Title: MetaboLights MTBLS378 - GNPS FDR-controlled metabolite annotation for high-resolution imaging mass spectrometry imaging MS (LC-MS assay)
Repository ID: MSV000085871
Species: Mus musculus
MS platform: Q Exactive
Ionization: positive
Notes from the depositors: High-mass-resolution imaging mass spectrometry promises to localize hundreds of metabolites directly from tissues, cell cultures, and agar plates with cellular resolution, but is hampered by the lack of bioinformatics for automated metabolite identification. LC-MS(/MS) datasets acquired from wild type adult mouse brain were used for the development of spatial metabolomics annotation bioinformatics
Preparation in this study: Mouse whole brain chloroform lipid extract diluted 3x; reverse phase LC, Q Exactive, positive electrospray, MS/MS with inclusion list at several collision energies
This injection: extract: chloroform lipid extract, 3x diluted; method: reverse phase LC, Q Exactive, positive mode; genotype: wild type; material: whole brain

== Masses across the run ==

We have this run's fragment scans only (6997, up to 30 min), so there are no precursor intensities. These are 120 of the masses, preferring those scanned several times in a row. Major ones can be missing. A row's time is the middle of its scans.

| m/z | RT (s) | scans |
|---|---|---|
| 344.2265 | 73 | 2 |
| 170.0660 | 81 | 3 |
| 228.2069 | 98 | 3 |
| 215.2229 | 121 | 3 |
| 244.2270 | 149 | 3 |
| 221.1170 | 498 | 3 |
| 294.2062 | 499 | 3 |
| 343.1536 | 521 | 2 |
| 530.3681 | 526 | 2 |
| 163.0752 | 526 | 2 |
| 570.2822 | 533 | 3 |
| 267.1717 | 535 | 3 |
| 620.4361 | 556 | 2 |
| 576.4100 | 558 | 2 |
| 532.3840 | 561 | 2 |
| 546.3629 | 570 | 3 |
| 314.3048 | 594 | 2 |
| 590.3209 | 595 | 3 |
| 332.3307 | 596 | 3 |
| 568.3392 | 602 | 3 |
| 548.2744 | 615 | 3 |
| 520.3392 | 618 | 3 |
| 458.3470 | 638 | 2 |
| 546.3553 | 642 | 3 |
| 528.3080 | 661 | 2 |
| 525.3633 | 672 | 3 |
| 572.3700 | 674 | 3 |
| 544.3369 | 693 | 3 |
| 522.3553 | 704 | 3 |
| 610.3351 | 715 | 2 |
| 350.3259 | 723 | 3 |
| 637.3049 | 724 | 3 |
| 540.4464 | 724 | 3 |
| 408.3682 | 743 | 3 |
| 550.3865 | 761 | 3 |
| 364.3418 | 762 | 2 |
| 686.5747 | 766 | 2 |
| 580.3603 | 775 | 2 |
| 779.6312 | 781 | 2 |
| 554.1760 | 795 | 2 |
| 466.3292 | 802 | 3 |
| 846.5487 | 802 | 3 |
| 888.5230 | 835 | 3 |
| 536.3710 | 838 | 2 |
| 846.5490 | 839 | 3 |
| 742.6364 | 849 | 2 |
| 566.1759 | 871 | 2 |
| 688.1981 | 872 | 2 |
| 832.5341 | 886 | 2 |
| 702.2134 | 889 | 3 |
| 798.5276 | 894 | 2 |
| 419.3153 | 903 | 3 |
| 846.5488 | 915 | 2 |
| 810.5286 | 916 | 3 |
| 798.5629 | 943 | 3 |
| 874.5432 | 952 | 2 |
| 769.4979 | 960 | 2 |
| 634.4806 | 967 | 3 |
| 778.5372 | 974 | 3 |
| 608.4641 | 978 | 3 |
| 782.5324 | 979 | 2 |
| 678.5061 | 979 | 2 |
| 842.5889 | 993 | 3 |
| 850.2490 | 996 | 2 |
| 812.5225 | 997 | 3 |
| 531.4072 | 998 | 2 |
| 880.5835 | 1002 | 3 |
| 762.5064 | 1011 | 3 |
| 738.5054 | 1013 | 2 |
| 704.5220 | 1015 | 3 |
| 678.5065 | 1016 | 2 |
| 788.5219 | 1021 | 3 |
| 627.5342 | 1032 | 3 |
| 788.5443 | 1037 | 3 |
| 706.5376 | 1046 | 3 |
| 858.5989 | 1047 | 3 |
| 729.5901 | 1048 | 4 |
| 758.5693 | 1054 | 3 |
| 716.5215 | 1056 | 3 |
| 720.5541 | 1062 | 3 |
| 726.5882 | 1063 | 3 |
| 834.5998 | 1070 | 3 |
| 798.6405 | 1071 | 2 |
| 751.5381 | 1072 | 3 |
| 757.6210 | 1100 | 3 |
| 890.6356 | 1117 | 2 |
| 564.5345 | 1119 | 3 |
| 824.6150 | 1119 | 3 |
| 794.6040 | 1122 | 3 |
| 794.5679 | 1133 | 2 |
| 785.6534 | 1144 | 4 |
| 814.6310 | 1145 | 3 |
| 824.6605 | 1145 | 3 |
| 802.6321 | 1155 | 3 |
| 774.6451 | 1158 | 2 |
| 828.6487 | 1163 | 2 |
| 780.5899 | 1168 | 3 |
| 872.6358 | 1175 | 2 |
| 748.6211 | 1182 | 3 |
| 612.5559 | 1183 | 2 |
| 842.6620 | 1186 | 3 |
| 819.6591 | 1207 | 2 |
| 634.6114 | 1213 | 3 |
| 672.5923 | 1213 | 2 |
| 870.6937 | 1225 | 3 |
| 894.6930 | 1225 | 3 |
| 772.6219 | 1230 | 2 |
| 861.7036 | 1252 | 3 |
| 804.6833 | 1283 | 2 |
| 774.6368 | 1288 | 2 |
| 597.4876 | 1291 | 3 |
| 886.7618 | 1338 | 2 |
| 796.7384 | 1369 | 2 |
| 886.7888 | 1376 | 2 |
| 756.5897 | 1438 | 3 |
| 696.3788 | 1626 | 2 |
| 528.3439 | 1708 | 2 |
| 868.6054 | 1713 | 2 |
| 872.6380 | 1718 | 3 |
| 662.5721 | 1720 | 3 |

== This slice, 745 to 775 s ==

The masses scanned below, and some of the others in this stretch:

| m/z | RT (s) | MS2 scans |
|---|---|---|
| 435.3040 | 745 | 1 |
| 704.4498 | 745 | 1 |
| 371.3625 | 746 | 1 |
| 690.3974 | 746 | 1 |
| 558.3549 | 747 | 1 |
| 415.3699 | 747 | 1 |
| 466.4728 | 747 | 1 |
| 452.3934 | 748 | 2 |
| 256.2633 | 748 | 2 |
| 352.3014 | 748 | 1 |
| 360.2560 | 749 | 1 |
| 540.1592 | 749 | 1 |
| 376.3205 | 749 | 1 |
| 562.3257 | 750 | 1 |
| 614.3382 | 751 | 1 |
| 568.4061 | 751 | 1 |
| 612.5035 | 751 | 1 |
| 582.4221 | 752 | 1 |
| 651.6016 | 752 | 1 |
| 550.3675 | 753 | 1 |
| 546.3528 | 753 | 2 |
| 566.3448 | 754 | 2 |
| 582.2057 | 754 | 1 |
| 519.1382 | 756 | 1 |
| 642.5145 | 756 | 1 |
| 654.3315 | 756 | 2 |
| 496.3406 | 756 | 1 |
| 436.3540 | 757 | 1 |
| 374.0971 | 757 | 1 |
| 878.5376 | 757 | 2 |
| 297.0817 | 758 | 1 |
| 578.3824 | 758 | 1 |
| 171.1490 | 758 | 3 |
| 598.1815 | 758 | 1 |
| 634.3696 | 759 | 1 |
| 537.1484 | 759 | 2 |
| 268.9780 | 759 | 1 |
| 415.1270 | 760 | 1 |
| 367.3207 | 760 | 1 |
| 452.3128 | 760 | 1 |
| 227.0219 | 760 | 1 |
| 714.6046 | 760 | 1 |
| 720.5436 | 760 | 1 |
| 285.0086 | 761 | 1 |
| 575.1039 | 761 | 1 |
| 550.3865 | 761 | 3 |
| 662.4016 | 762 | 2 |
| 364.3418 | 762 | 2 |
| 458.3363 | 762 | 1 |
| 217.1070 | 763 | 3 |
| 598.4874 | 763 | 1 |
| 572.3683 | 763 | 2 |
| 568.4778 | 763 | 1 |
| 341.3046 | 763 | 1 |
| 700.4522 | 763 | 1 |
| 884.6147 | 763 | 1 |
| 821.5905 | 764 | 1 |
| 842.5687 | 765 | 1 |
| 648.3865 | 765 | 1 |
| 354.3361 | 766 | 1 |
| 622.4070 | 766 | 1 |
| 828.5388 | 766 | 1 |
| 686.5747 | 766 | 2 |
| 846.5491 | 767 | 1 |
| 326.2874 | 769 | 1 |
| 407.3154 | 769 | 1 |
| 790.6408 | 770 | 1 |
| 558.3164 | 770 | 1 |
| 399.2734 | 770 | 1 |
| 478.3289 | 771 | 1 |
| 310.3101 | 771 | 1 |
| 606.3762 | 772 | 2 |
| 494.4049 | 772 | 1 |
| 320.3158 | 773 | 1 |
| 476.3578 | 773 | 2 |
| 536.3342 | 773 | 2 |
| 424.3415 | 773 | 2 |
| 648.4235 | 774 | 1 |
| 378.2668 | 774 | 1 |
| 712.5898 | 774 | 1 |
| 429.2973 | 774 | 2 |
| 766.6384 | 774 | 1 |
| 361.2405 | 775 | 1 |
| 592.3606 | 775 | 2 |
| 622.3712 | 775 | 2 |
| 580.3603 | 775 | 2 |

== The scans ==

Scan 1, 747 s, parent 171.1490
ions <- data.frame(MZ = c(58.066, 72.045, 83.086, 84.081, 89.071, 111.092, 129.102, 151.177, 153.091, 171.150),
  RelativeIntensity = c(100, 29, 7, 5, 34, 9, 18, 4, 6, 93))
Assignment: Ion formula C9H19N2O+; adduct and structure open.
Fragment ions: m/z 171.150 C9H19N2O+ (precursor); m/z 129.102 C6H13N2O+ (C3H6 lost); m/z 111.092 C6H11N2+ (C3H8O lost); m/z 89.071 C3H9N2O+ (C6H10 lost); m/z 84.081 C5H10N+ (C4H9NO lost); m/z 83.086 C6H11+ (C3H8N2O lost); m/z 72.045 C3H6NO+ (C6H13N lost); m/z 58.066 C3H8N+

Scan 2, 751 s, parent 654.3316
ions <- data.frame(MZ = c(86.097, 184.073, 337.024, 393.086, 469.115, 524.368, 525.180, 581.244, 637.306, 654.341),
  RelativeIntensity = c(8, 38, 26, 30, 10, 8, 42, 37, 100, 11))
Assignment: Best ion formula, uncertain: C33H54NO8P2+.
Fragment ions: m/z 654.341 C33H54NO8P2+ (precursor); m/z 637.306 C33H51O8P2+ (NH3 lost); m/z 581.244 C29H43O8P2+ (C4H11N lost); m/z 525.180 C25H35O8P2+; m/z 393.086 C15H23O8P2+; m/z 337.024 C11H15O8P2+

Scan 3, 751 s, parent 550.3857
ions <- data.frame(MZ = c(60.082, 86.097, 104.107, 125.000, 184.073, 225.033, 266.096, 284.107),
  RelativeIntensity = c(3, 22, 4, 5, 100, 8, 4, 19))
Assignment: lysophosphatidylcholine; LPC 20:1; C28H56NO7P; [M+H]+.
Fragment ions: m/z 284.107 C13H19NO4P+; m/z 225.033 C10H10O4P+; m/z 125.000 C2H6O4P+; m/z 86.097 C5H12N+

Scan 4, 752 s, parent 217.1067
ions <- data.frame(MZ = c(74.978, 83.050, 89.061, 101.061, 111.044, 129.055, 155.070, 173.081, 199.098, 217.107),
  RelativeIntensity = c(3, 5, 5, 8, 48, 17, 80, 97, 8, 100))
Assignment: [M+H]+ of C10H16O5; best candidate, uncertain: Lactone G (AA-DEG), O=C1CCCCC(=O)OCCOCCO1.
Fragment ions: m/z 217.107 C10H17O5+ (precursor); m/z 199.098 C10H15O4+ (H2O lost); m/z 173.081 C8H13O4+ (C2H4O lost); m/z 155.070 C8H11O3+ (C2H6O2 lost); m/z 129.055 C6H9O3+ (C4H8O2 lost); m/z 111.044 C6H7O2+; m/z 101.061 C5H9O2+; m/z 89.061 C4H9O2+; m/z 83.050 C5H7O+
Chance of each structure for C10H16O5 [M+H]+: 61% Lactone G (AA-DEG), O=C1CCCCC(=O)OCCOCCO1; 39% none of these

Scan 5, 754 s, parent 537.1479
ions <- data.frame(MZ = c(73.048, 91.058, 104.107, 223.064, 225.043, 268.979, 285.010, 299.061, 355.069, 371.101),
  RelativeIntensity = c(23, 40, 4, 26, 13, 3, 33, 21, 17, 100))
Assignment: Reads as siloxane background ion.

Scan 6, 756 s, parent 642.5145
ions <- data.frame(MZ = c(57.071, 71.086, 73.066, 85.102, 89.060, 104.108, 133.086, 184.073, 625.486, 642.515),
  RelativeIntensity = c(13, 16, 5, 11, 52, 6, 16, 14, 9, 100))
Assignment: C33H72NO10+; most likely C33H68O10 as [M+NH4]+. No structure assigned.
Fragment ions: m/z 642.515 C33H72NO10+ (precursor); m/z 133.086 C6H13O3+; m/z 89.060 C4H9O2+; m/z 85.102 C6H13+; m/z 73.066 C4H9O+; m/z 71.086 C5H11+; m/z 57.071 C4H9+

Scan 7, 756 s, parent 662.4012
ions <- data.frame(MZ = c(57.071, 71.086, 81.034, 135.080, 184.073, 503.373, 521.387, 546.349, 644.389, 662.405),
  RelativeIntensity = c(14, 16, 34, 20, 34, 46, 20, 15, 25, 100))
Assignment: Best ion formula, uncertain: C33H61NO10P+. Likely class: Glycerophospholipids.
Fragment ions: m/z 662.405 C33H61NO10P+ (precursor); m/z 546.349 C32H51O5P+•; m/z 521.387 C31H53O6+; m/z 503.373 C31H51O5+; m/z 135.080 C9H11O+; m/z 81.034 C5H5O+; m/z 71.086 C5H11+; m/z 57.071 C4H9+

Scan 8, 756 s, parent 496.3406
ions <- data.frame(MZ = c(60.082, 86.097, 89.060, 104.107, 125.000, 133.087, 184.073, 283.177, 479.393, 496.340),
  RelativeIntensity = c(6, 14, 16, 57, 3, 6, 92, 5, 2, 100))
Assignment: [M+H]+ of LPC 16:0, C24H50NO7P (rule-based lipid annotation). Branching and the place of the chain on the backbone are not determined.
Fragment ions: m/z 496.340 C24H51NO7P+ (precursor); m/z 104.107 C5H14NO+; m/z 86.097 C5H12N+; m/z 60.082 C3H10N+

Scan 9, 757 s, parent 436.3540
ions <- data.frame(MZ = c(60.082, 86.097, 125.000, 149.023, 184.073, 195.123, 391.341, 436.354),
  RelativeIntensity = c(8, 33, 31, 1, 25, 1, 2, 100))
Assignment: Tentatively 2-[hydroxy(octadecoxy)phosphoryl]oxyethyl-trimethylazanium, CCCCCCCCCCCCCCCCCCOP(=O)([O-])OCC[N+](C)(C)C or a related isomer (C23H50NO4P, [M+H]+).
Fragment ions: m/z 436.354 C23H51NO4P+ (precursor); m/z 125.000 C2H6O4P+; m/z 86.097 C5H12N+; m/z 60.082 C3H10N+

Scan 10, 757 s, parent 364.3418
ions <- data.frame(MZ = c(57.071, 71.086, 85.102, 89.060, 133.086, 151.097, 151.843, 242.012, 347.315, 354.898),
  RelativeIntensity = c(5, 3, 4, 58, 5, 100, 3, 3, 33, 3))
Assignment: Tentatively 2-[2-(2-tetradecoxyethoxy)ethoxy]ethanol, CCCCCCCCCCCCCCOCCOCCOCCO or a related isomer (C20H42O4, [M+NH4]+).
Fragment ions: m/z 151.097 C6H15O4+; m/z 85.102 C6H13+; m/z 57.071 C4H9+

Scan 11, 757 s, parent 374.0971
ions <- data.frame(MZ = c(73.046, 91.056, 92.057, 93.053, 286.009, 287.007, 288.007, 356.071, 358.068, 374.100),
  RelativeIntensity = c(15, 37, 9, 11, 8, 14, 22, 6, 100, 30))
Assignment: Ranked ion formulas (unconfirmed): C15H18F2N3O4S+, score 0.68. Top candidate: [M+H]+ of C15H17F2N3O4S. Assuming C15H18F2N3O4S+: fragments: 358.068 C14H14F2N3O4S+, 286.009 C10H6F2N3O3S+, 91.056 C4H8FO+, 73.046 C4H6F+.

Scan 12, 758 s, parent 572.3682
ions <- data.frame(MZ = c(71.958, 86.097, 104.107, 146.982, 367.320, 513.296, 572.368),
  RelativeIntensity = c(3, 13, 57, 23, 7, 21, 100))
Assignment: Comes out with scan 3, and together they fit one molecule, C28H56NO7P, as [M+H]+ there and [M+Na]+ here. So this ion is probably C28H56NNaO7P+.
Fragment ions: m/z 572.368 C28H56NNaO7P+ (precursor); m/z 513.296 C25H47NaO7P+ (C3H9N lost); m/z 367.320 C21H44NaO3+; m/z 146.982 C2H5NaO4P+; m/z 104.107 C5H14NO+; m/z 86.097 C5H12N+

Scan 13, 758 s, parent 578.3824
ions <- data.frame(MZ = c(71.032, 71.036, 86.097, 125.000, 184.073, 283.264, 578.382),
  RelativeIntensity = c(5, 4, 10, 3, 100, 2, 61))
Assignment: C29H57NO8P+; most likely C29H56NO8P as [M+H]+. No structure assigned.
Fragment ions: m/z 578.382 C29H57NO8P+ (precursor); m/z 86.097 C5H12N+

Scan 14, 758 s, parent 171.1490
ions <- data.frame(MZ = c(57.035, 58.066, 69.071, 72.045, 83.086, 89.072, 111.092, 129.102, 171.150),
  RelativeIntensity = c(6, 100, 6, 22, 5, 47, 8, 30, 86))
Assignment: Ion formula C9H19N2O+; adduct and structure open.
Fragment ions: m/z 171.150 C9H19N2O+ (precursor); m/z 129.102 C6H13N2O+ (C3H6 lost); m/z 111.092 C6H11N2+ (C3H8O lost); m/z 89.072 C3H9N2O+ (C6H10 lost); m/z 83.086 C6H11+ (C3H8N2O lost); m/z 72.045 C3H6NO+ (C6H13N lost); m/z 69.071 C5H9+; m/z 58.066 C3H8N+; m/z 57.035 C3H5O+

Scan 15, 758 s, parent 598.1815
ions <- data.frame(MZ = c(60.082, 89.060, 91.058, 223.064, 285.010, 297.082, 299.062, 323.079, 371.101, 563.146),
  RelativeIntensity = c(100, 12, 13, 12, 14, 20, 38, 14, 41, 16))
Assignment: Precursor loses H2O + NH3 to 563.146. By mass alone: 89.060 C4H9O2+, 60.082 C3H10N+.

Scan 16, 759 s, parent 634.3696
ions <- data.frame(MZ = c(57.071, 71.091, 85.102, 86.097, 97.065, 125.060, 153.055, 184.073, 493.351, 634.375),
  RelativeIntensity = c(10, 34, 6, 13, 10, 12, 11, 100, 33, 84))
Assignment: Precursor loses C2H8NO4P to 493.351. By mass alone: 125.060 C7H9O2+, 97.065 C6H9O+, 86.097 C5H12N+, 85.102 C6H13+, 57.071 C4H9+.

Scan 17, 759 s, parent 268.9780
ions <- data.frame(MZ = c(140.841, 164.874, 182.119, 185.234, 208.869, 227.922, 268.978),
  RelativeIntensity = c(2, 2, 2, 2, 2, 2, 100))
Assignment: Reads as inorganic or metal-containing ion.

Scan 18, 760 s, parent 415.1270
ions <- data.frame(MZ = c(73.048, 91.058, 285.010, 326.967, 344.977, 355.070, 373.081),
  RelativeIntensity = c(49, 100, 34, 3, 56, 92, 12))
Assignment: Reads as siloxane background ion.

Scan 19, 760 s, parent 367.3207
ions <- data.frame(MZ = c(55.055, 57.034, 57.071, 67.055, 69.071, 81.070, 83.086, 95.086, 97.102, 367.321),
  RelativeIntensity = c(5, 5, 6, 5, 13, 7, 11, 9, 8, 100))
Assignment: Ion formula C23H43O3+; adduct and structure open. Likely class: Glycerolipids.
Fragment ions: m/z 367.321 C23H43O3+ (precursor); m/z 97.102 C7H13+; m/z 95.086 C7H11+; m/z 83.086 C6H11+; m/z 81.070 C6H9+; m/z 69.071 C5H9+; m/z 67.055 C5H7+; m/z 57.071 C4H9+; m/z 57.034 C3H5O+; m/z 55.055 C4H7+

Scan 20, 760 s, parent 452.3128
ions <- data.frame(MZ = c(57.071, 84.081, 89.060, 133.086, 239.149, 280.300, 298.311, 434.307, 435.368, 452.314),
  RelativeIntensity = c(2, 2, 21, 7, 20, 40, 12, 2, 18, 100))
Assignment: By mass alone: 133.086 C6H13O3+, 89.060 C4H9O2+, 84.081 C5H10N+.

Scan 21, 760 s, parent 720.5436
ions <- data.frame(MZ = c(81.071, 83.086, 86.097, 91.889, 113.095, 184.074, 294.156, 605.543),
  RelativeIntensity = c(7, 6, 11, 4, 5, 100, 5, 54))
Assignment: Best ion formula, uncertain: C39H77NO8P+. What was isolated is the M+2 isotope of that ion.

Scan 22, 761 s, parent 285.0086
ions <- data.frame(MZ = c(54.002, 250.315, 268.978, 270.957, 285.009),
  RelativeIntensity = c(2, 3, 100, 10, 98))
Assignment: Reads as inorganic or metal-containing ion.

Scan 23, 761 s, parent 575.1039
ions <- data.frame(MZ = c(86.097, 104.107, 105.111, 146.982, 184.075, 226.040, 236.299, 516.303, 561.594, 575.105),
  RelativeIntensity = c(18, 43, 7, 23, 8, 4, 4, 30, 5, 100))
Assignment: By mass alone: 104.107 C5H14NO+, 86.097 C5H12N+.

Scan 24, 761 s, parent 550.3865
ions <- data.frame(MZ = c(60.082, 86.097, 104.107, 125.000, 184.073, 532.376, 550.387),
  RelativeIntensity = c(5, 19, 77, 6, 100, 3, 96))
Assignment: LPC 20:1, C28H56NO7P, [M+H]+; lysophosphatidylcholine by its class-specific fragments.
Fragment ions: m/z 550.387 C28H57NO7P+ (precursor); m/z 125.000 C2H6O4P+; m/z 104.107 C5H14NO+; m/z 86.097 C5H12N+; m/z 60.082 C3H10N+

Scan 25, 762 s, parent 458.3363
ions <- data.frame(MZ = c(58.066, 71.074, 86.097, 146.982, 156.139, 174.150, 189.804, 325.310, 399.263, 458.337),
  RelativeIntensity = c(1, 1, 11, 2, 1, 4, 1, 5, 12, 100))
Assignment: Best ion formula, uncertain: C23H50NNaO4P+.

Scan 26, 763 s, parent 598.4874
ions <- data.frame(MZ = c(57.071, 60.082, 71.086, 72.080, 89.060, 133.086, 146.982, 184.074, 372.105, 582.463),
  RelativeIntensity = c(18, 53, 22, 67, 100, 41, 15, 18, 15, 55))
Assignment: Best ion formula, uncertain: C31H68NO9+. A better scan would help confirm this.
Fragment ions: m/z 71.086 C5H11+; m/z 57.071 C4H9+

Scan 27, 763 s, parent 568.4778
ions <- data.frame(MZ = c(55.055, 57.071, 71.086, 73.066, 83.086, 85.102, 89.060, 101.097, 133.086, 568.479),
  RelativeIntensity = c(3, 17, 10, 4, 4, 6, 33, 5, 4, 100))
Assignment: Tentatively CCCCCCCCCCCCOCCOCCOCCOCCOCCOCCOCCOCCCC or a related isomer (C30H62O8, [M+NH4]+).
Fragment ions: m/z 568.479 C30H66NO8+ (precursor); m/z 101.097 C6H13O+; m/z 85.102 C6H13+; m/z 83.086 C6H11+; m/z 73.066 C4H9O+; m/z 71.086 C5H11+; m/z 57.071 C4H9+; m/z 55.055 C4H7+

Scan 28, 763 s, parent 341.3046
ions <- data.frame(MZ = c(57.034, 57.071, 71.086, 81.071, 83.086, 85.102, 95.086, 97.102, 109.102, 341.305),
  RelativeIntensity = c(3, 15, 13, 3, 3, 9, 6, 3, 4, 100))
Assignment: [M+H-H2O]+ of MG 18:0, C21H42O4.
Fragment ions: m/z 341.305 C21H41O3+ (precursor); m/z 109.102 C8H13+; m/z 97.102 C7H13+; m/z 95.086 C7H11+; m/z 85.102 C6H13+; m/z 83.086 C6H11+; m/z 81.071 C6H9+; m/z 71.086 C5H11+; m/z 57.071 C4H9+; m/z 57.034 C3H5O+

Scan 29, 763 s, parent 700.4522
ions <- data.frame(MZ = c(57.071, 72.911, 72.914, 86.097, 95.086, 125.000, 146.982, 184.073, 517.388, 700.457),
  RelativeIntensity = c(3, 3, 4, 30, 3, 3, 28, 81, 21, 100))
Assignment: By mass alone: 86.097 C5H12N+. Ranked ion formulas (unconfirmed): C35H68NNaO9P+, score 0.45.

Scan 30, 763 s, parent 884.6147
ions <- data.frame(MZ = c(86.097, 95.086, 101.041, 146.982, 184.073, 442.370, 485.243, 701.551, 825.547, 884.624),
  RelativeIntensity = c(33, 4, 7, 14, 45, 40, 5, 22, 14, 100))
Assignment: Precursor loses C3H9N to 825.547. By mass alone: 95.086 C7H11+, 86.097 C5H12N+.

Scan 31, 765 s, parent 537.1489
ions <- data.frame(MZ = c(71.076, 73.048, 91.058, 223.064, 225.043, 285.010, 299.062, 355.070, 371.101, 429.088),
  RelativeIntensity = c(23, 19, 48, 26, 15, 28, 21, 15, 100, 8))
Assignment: Reads as siloxane background ion.

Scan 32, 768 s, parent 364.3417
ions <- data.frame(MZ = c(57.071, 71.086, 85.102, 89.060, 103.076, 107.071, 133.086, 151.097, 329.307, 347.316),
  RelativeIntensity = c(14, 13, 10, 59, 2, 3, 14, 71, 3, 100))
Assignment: C20H46NO4+; most likely C20H42O4 as [M+NH4]+. No structure assigned.
Fragment ions: m/z 347.316 C20H43O4+ (NH3 lost); m/z 151.097 C6H15O4+; m/z 85.102 C6H13+; m/z 71.086 C5H11+; m/z 57.071 C4H9+
Chance of each structure for C20H42O4 [M+NH4]+: 50% 2-[2-(2-tetradecoxyethoxy)ethoxy]ethanol, CCCCCCCCCCCCCCOCCOCCOCCO; 50% none of these

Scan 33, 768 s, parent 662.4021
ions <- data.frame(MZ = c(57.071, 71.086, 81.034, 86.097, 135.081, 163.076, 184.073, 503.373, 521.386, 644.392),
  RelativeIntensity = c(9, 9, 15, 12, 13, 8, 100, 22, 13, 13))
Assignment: Ion formula C33H61NO10P+; adduct and structure open.
Fragment ions: m/z 644.392 C33H59NO9P+ (H2O lost); m/z 521.386 C31H53O6+; m/z 163.076 C10H11O2+; m/z 135.081 C9H11O+; m/z 86.097 C5H12N+; m/z 81.034 C5H5O+; m/z 71.086 C5H11+; m/z 57.071 C4H9+

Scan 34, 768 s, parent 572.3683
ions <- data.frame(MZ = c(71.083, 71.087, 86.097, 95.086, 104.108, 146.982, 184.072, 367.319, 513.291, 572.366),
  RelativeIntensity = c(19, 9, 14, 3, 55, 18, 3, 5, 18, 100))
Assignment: This mass peaks at the same time as that of scan 3, and together they fit one molecule, C28H56NO7P, as [M+H]+ there and [M+Na]+ here. Going by this scan only: By mass alone: 104.108 C5H14NO+, 95.086 C7H11+, 86.097 C5H12N+.

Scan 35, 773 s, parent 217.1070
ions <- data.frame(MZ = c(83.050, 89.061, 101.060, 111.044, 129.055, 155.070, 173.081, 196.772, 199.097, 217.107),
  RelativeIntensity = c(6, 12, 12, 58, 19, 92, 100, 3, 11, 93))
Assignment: [M+H]+ of C10H16O5; best candidate, uncertain: Lactone G (AA-DEG), O=C1CCCCC(=O)OCCOCCO1.
Fragment ions: m/z 217.107 C10H17O5+ (precursor); m/z 199.097 C10H15O4+ (H2O lost); m/z 173.081 C8H13O4+ (C2H4O lost); m/z 155.070 C8H11O3+ (C2H6O2 lost); m/z 129.055 C6H9O3+ (C4H8O2 lost); m/z 111.044 C6H7O2+; m/z 101.060 C5H9O2+; m/z 89.061 C4H9O2+; m/z 83.050 C5H7O+
Chance of each structure for C10H16O5 [M+H]+: 62% Lactone G (AA-DEG), O=C1CCCCC(=O)OCCOCCO1; 38% none of these

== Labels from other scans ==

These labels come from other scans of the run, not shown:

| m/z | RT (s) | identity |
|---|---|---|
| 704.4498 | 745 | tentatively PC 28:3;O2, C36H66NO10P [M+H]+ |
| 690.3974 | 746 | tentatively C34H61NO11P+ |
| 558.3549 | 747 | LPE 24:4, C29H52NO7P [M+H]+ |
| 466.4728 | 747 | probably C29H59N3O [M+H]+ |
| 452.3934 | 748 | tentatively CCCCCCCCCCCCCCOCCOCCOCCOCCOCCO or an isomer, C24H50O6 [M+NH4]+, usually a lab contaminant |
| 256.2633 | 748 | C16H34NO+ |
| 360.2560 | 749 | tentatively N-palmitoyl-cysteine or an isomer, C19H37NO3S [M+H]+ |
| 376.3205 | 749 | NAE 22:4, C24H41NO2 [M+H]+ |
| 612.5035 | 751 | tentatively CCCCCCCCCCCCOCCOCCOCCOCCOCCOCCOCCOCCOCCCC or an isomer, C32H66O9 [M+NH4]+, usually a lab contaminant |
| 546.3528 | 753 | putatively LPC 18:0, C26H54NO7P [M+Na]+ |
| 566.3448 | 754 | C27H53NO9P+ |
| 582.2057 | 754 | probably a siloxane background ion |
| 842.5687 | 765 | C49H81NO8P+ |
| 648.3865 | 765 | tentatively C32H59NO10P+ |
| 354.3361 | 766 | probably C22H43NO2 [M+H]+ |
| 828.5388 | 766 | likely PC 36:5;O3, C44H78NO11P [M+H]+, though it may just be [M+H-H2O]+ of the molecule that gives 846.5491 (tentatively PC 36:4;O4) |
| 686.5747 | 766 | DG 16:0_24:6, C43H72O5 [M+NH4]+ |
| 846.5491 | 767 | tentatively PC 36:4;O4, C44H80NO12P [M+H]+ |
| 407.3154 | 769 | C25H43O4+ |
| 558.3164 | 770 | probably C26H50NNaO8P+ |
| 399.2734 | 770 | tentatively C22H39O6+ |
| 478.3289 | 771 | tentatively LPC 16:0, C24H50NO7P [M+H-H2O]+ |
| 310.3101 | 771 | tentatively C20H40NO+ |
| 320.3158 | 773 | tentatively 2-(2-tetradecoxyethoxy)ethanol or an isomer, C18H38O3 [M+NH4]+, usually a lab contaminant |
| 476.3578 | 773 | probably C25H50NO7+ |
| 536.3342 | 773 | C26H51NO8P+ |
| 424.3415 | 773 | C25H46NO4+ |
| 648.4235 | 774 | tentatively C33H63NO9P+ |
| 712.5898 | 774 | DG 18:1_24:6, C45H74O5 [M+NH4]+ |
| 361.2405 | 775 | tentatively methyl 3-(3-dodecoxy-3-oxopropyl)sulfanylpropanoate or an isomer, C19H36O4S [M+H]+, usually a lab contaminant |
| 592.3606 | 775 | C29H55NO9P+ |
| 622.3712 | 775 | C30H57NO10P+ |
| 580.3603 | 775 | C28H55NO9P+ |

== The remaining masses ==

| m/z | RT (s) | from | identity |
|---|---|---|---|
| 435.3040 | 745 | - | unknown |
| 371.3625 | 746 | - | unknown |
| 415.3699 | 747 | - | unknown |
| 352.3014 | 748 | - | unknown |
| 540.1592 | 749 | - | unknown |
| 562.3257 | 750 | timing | probably [M+K]+ of the molecule that gives 546.3528 (putatively LPC 18:0) |
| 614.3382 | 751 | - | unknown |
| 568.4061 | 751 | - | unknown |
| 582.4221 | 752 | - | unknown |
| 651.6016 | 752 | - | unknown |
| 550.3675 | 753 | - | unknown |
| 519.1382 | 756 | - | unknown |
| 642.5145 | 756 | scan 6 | probably C33H68O10 [M+NH4]+ |
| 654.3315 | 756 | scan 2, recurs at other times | tentatively C33H54NO8P2+ (perhaps background, or a peak's tail) |
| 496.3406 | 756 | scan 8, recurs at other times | LPC 16:0, C24H50NO7P [M+H]+ (perhaps background, or a peak's tail) |
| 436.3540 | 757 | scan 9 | tentatively 2-[hydroxy(octadecoxy)phosphoryl]oxyethyl-trimethylazanium or an isomer, C23H50NO4P [M+H]+, usually a lab contaminant |
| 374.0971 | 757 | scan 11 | unknown |
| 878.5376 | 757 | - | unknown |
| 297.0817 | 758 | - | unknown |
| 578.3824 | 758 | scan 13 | probably C29H56NO8P [M+H]+ |
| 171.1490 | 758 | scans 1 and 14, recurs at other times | C9H19N2O+ (perhaps background, or a peak's tail) |
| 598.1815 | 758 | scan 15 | unknown |
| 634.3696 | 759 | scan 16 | unknown |
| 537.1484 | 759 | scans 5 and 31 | probably a siloxane background ion |
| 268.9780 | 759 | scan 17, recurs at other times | probably an inorganic or metal-containing ion (perhaps background, or a peak's tail) |
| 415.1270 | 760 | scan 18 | probably a siloxane background ion |
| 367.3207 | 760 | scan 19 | C23H43O3+ |
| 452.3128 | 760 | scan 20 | unknown |
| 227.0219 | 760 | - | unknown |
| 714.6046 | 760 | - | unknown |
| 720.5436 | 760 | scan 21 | perhaps an isotope peak of C39H77NO8P+ |
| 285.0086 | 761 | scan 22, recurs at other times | probably an inorganic or metal-containing ion (perhaps background, or a peak's tail) |
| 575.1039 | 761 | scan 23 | unknown |
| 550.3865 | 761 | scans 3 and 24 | LPC 20:1, C28H56NO7P [M+H]+ |
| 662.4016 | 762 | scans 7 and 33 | tentatively C33H61NO10P+ |
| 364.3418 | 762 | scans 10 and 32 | tentatively 2-[2-(2-tetradecoxyethoxy)ethoxy]ethanol or an isomer, C20H42O4 [M+NH4]+, usually a lab contaminant |
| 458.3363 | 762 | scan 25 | tentatively C23H50NNaO4P+ |
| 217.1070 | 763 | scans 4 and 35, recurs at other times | tentatively Lactone G (AA-DEG), C10H16O5 [M+H]+, usually a lab contaminant (perhaps background, or a peak's tail) |
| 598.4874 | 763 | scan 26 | tentatively C31H68NO9+ |
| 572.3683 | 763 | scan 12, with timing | probably [M+Na]+ of the molecule that gives 550.3865 (LPC 20:1) |
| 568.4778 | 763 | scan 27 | tentatively CCCCCCCCCCCCOCCOCCOCCOCCOCCOCCOCCOCCCC or an isomer, C30H62O8 [M+NH4]+, usually a lab contaminant |
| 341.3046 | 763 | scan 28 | MG 18:0, C21H42O4 [M+H-H2O]+ |
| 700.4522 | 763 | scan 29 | unknown |
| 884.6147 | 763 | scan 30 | unknown |
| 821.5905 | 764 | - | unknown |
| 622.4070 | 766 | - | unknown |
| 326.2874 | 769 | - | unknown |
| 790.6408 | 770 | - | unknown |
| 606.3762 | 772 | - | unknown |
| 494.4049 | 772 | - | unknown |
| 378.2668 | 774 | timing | probably [M+NH4]+ of the molecule that gives 361.2405 (C19H36O4S), usually a lab contaminant |
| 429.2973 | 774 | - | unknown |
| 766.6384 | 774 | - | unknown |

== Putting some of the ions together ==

- At 753 s, 2 masses probably come from one molecule, putatively LPC 18:0 (C26H54NO7P): 546.3528 [M+Na]+ and 562.3257 [M+K]+.
- At 761 s, 2 masses probably come from one molecule, LPC 20:1 (C28H56NO7P): 550.3865 [M+H]+ and 572.3683 [M+Na]+.
- At 775 s, 2 masses probably come from one molecule, tentatively methyl 3-(3-dodecoxy-3-oxopropyl)sulfanylpropanoate or an isomer (C19H36O4S), usually a lab contaminant: 361.2405 [M+H]+ and 378.2668 [M+NH4]+.